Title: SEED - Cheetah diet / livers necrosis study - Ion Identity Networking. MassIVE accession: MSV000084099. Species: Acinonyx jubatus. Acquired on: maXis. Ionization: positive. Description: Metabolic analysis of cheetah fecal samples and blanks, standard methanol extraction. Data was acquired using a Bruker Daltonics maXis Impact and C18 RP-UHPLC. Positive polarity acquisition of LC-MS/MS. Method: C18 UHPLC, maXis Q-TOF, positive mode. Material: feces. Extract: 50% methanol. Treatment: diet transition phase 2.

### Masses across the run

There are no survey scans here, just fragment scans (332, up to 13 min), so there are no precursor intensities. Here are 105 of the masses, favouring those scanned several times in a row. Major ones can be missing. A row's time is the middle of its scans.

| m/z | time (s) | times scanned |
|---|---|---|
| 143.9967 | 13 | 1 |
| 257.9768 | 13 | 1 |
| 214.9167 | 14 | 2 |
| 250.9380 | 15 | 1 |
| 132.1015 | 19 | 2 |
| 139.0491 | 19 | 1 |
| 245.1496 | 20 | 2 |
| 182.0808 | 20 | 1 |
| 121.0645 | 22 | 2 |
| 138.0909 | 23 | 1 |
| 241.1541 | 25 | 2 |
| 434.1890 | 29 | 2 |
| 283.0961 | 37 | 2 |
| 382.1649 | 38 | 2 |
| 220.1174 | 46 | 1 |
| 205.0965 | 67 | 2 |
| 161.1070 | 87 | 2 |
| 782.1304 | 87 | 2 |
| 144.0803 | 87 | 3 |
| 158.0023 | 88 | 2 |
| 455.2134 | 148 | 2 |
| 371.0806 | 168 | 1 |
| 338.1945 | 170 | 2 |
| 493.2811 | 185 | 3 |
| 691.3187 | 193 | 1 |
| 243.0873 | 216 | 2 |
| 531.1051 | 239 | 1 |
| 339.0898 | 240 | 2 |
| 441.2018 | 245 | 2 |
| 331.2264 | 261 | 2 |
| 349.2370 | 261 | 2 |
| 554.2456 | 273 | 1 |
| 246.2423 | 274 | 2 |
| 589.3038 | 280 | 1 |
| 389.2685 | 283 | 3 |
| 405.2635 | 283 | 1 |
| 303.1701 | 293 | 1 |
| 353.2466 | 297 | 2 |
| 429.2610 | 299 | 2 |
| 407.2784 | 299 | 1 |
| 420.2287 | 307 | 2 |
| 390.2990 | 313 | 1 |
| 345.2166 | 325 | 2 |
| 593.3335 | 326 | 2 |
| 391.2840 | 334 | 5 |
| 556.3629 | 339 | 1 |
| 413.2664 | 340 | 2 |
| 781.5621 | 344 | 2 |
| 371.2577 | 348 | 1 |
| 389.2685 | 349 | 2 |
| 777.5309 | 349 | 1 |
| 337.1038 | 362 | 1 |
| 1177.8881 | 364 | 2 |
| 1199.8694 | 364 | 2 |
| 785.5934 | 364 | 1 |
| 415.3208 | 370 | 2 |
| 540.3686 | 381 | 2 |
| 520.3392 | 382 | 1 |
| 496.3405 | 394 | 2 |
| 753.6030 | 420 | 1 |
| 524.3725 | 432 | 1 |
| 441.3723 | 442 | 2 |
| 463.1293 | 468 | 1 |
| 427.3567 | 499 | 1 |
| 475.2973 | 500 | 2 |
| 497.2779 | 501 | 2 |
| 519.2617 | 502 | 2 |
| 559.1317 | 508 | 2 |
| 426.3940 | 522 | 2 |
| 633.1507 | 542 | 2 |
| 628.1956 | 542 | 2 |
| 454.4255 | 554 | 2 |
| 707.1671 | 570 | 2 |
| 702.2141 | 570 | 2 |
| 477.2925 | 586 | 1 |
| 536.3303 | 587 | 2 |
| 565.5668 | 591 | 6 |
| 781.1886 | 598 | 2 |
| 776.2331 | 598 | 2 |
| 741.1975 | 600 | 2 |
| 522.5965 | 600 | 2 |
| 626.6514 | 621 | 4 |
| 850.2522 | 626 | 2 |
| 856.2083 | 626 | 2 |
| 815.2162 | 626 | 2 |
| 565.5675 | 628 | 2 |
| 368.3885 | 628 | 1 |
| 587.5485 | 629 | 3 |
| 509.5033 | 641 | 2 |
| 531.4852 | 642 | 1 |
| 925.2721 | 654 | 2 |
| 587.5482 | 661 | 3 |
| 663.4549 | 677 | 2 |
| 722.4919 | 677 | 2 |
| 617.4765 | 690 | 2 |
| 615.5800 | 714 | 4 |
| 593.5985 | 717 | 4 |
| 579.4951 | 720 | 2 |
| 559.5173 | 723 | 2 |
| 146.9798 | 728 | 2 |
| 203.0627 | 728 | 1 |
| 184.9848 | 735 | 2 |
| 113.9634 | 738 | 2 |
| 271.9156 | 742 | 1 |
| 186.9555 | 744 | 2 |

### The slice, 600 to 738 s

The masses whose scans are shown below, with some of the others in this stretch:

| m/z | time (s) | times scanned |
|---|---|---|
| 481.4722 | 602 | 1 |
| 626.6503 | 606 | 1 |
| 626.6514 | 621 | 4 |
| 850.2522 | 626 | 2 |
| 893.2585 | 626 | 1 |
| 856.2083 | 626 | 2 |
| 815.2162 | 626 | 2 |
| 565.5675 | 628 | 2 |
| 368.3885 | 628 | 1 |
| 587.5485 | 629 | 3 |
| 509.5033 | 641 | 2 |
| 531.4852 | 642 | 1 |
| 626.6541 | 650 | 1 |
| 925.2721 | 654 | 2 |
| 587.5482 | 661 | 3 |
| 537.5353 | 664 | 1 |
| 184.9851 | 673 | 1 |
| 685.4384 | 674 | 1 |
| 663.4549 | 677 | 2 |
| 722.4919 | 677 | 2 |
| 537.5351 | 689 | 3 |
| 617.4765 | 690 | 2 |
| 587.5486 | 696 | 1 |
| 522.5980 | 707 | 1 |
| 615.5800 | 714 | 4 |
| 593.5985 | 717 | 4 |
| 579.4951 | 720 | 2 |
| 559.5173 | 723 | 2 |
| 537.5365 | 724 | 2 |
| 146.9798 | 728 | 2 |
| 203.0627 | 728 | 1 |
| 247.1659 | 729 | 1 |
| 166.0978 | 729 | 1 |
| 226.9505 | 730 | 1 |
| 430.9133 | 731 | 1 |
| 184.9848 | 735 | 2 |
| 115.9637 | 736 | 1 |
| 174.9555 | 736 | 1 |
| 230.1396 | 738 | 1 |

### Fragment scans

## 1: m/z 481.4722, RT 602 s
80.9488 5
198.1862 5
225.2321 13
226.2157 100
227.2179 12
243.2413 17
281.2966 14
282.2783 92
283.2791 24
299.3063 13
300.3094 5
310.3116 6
Ion C30H61N2O2+, likely [M+H]+ of C30H60N2O2; structure open.
Fragment ions:
- m/z 310.3116 C20H40NO+
- m/z 299.3063 C18H39N2O+
- m/z 282.2783 C18H36NO+
- m/z 243.2413 C14H31N2O+
- m/z 226.2157 C14H28NO+
- m/z 225.2321 C14H29N2+
Candidates for C30H60N2O2 [M+H]+, with the chance of each:
- CCCCCCCCCCCCCCCC(=O)NCCNC(=O)CCCCCCCCCCC (in silico) (18%)
- other (82%)

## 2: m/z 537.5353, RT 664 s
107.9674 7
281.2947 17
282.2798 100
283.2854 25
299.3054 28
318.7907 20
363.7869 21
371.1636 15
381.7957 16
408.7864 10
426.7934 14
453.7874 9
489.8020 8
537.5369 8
Tentatively N-[2-(hexadecanoylamino)ethyl]hexadecanamide, CCCCCCCCCCCCCCCC(=O)NCCNC(=O)CCCCCCCCCCCCCCC or a related isomer (C34H68N2O2, [M+H]+). Likely class: Fatty Acyls.
Fragment ions:
- m/z 537.5369 C34H69N2O2+ (precursor)
- m/z 299.3054 C18H39N2O+
- m/z 282.2798 C18H36NO+
- m/z 281.2947 C18H37N2+

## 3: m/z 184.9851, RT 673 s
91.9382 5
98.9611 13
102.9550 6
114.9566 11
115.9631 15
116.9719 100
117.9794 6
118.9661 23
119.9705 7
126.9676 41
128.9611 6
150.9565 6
Reads as inorganic or metal-containing ion.

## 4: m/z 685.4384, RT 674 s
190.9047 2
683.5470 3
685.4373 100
The ion is C42H63NaO4P+. Another ion of the same compound would help confirm this.

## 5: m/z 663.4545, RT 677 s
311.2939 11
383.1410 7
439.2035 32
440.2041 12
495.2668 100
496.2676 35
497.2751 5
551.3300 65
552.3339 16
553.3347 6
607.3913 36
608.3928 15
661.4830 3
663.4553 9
[M+H]+ of Tris(2,4-di-tert-butylphenyl)phosphate (C42H63O4P); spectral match. CC(C)(C)c1ccc(OP(=O)(Oc2ccc(C(C)(C)C)cc2C(C)(C)C)Oc2ccc(C(C)(C)C)cc2C(C)(C)C)c(C(C)(C)C)c1. Class: Organic acids and derivatives / Organic phosphoric acids and derivatives.
Fragment ions:
- m/z 663.4553 C42H64O4P+ (precursor)
- m/z 607.3913 C38H56O4P+ loss of C4H8
- m/z 551.3300 C34H48O4P+
- m/z 495.2668 C30H40O4P+
- m/z 439.2035 C26H32O4P+
- m/z 383.1410 C22H24O4P+

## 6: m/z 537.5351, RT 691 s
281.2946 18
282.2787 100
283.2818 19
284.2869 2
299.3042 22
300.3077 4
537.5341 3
Tentatively N-[2-(hexadecanoylamino)ethyl]hexadecanamide, CCCCCCCCCCCCCCCC(=O)NCCNC(=O)CCCCCCCCCCCCCCC or a related isomer (C34H68N2O2, [M+H]+). Likely class: Fatty Acyls.
Fragment ions:
- m/z 537.5341 C34H69N2O2+ (precursor)
- m/z 299.3042 C18H39N2O+
- m/z 282.2787 C18H36NO+
- m/z 281.2946 C18H37N2+

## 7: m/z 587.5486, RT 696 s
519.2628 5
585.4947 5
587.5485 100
Reads as inorganic or metal-containing ion. A better scan would help confirm this.

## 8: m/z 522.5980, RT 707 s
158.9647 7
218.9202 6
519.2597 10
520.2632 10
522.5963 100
Best ion formula, uncertain: C36H76N+. A better scan would help confirm this.

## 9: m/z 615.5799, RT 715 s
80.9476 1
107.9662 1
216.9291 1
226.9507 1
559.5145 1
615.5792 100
Reads as inorganic or metal-containing ion. A better scan would help confirm this.

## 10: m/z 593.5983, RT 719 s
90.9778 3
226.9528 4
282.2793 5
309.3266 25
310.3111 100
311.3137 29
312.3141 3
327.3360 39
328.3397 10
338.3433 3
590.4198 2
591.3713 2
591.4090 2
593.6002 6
Likely CCCCCCCCCCCCCCCCCC(=O)NCCNC(=O)CCCCCCCCCCCCCCCCC or a close isomer (C38H76N2O2, [M+H]+). Likely class: Fatty Acyls.
Fragment ions:
- m/z 593.6002 C38H77N2O2+ (precursor)
- m/z 327.3360 C20H43N2O+
- m/z 310.3111 C20H40NO+
- m/z 309.3266 C20H41N2+
- m/z 282.2793 C18H36NO+

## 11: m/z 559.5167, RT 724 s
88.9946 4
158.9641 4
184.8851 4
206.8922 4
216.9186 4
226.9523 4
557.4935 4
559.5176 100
Reads as inorganic or metal-containing ion. A better scan would help confirm this.

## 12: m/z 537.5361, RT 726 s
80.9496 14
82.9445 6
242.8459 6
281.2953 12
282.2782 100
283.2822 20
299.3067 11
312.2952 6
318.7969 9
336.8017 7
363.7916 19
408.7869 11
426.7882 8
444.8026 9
Tentatively N-[2-(hexadecanoylamino)ethyl]hexadecanamide, CCCCCCCCCCCCCCCC(=O)NCCNC(=O)CCCCCCCCCCCCCCC or a related isomer (C34H68N2O2, [M+H]+). Likely class: Fatty Acyls.
Fragment ions:
- m/z 299.3067 C18H39N2O+
- m/z 282.2782 C18H36NO+
- m/z 281.2953 C18H37N2+

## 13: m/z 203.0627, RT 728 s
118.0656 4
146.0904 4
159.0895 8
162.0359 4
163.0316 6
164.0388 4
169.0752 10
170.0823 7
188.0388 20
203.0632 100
Best ion formula, uncertain: C11H11N2S+.
Fragment ions:
- m/z 203.0632 C11H11N2S+ (precursor)
- m/z 188.0388 C10H8N2S+•
- m/z 170.0823 C11H10N2+•
- m/z 169.0752 C11H9N2+ loss of H2S
- m/z 164.0388 C8H8N2S+•
- m/z 163.0316 C8H7N2S+ loss of C3H4
- m/z 162.0359 C9H8NS+ loss of C2H3N
- m/z 118.0656 C8H8N+ loss of C3H3NS
Candidates, with the chance of each:
- 1,6-dimethyl-[1,3]thiazolo[3,2-a]benzimidazole, Cc1ccc2c(c1)nc1scc(C)n12 as [M+H]+ (17%)
- Cc1ccc2nc3scc(C)n3c2c1 as [M+H]+ (in silico) (7%)
- 1,4-dimethyl-[1,3]thiazolo[3,2-a]benzimidazol-4-ium, Cc1csc2n1c1ccccc1[n+]2C as [M]+ (3%)
- other (73%)

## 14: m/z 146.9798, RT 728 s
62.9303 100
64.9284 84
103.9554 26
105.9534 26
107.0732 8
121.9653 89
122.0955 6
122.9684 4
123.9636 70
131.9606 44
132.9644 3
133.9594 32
Reads as inorganic or metal-containing ion.

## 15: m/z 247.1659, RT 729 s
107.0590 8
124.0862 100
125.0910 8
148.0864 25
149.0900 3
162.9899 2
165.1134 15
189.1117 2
Best ion formula, uncertain: C12H19N6+.
Fragment ions:
- m/z 165.1134 C8H13N4+ loss of C4H6N2
- m/z 148.0864 C8H10N3+ loss of C4H9N3
- m/z 124.0862 C6H10N3+
- m/z 107.0590 C6H7N2+

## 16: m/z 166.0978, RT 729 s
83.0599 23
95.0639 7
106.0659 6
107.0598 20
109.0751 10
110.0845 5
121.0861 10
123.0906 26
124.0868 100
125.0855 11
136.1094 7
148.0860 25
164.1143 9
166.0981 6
Ion C8H12N3O+, likely [M+H]+ of C8H11N3O; structure open.
Fragment ions:
- m/z 166.0981 C8H12N3O+ (precursor)
- m/z 148.0860 C8H10N3+ loss of H2O
- m/z 124.0868 C6H10N3+ loss of C2H2O
- m/z 123.0906 C7H11N2+ loss of HNCO
- m/z 109.0751 C6H9N2+ loss of C2H3NO
- m/z 107.0598 C6H7N2+ loss of C2H5NO
- m/z 106.0659 C7H8N+ loss of CH4N2O
- m/z 83.0599 C4H7N2+ loss of C4H5NO

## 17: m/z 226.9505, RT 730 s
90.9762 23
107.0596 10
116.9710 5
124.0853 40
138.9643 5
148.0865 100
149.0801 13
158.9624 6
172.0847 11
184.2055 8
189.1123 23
Reads as salt cluster ion. A better scan would help confirm this.

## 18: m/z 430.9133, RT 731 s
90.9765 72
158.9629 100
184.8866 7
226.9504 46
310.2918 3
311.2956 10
Reads as salt cluster ion.

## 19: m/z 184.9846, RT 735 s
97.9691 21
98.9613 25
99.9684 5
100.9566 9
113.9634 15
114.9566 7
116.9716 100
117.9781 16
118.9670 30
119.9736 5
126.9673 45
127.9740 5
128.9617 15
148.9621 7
Reads as inorganic or metal-containing ion.

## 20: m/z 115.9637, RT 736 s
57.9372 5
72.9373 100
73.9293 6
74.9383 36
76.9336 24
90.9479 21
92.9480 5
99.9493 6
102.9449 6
Reads as inorganic or metal-containing ion.

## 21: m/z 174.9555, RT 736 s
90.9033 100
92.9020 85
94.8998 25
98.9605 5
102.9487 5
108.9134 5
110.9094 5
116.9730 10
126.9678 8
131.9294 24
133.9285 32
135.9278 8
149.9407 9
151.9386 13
Reads as inorganic or metal-containing ion.

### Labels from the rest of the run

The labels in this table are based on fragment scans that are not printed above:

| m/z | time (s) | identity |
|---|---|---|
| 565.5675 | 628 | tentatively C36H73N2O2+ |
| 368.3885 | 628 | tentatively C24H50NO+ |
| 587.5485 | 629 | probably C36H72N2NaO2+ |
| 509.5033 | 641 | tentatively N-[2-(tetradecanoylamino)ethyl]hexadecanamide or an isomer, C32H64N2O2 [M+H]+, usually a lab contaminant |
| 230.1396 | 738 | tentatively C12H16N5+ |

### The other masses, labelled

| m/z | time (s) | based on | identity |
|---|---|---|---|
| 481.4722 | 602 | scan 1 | probably C30H60N2O2 [M+H]+ |
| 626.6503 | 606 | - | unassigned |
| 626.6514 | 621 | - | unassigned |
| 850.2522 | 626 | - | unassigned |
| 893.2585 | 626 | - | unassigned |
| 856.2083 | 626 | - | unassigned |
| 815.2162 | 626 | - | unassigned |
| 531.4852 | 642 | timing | probably [M+Na]+ of the molecule that gives 509.5033 (C32H64N2O2), usually a lab contaminant |
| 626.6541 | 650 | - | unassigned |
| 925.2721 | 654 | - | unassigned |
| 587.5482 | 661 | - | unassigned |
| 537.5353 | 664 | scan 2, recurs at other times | tentatively N-[2-(hexadecanoylamino)ethyl]hexadecanamide or an isomer, C34H68N2O2 [M+H]+, usually a lab contaminant (perhaps background, or a peak's tail) |
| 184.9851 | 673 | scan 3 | probably an inorganic or metal-containing ion |
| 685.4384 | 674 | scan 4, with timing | probably [M+Na]+ of the molecule that gives 663.4549 (putatively Tris(2,4-di-tert-butylphenyl)phosphate), usually a lab contaminant |
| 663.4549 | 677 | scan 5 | putatively Tris(2,4-di-tert-butylphenyl)phosphate, C42H63O4P [M+H]+, usually a lab contaminant |
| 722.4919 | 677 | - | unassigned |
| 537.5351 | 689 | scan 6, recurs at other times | tentatively N-[2-(hexadecanoylamino)ethyl]hexadecanamide or an isomer, C34H68N2O2 [M+H]+, usually a lab contaminant (perhaps background, or a peak's tail) |
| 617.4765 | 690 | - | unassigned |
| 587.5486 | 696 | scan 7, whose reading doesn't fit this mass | unassigned |
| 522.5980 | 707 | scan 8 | tentatively C36H76N+ |
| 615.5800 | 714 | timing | probably [M+Na]+ of the molecule that gives 593.5985 (C38H76N2O2), usually a lab contaminant |
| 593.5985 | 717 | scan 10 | likely CCCCCCCCCCCCCCCCCC(=O)NCCNC(=O)CCCCCCCCCCCCCCCCC or an isomer, C38H76N2O2 [M+H]+, usually a lab contaminant |
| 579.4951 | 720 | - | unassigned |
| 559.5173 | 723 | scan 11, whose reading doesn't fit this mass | unassigned |
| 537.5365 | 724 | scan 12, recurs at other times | tentatively N-[2-(hexadecanoylamino)ethyl]hexadecanamide or an isomer, C34H68N2O2 [M+H]+, usually a lab contaminant (perhaps background, or a peak's tail) |
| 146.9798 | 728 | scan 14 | probably an inorganic or metal-containing ion |
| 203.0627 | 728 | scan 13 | tentatively C11H11N2S+ |
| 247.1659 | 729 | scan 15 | tentatively C12H19N6+ |
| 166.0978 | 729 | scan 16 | probably C8H11N3O [M+H]+ |
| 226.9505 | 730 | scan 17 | probably a salt cluster ion |
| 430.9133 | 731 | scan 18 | probably a salt cluster ion |
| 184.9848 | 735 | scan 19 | probably an inorganic or metal-containing ion |
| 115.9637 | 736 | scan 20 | probably an inorganic or metal-containing ion |
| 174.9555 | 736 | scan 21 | probably an inorganic or metal-containing ion |

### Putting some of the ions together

- At 641 s, 2 masses probably come from one molecule, tentatively N-[2-(tetradecanoylamino)ethyl]hexadecanamide or an isomer (C32H64N2O2), usually a lab contaminant: 509.5033 [M+H]+ and 531.4852 [M+Na]+.
- At 677 s, 2 masses probably come from one molecule, putatively Tris(2,4-di-tert-butylphenyl)phosphate (C42H63O4P), usually a lab contaminant: 663.4549 [M+H]+ and 685.4384 [M+Na]+.
- At 717 s, 2 masses probably come from one molecule, likely CCCCCCCCCCCCCCCCCC(=O)NCCNC(=O)CCCCCCCCCCCCCCCCC or an isomer (C38H76N2O2), usually a lab contaminant: 593.5985 [M+H]+ and 615.5800 [M+Na]+.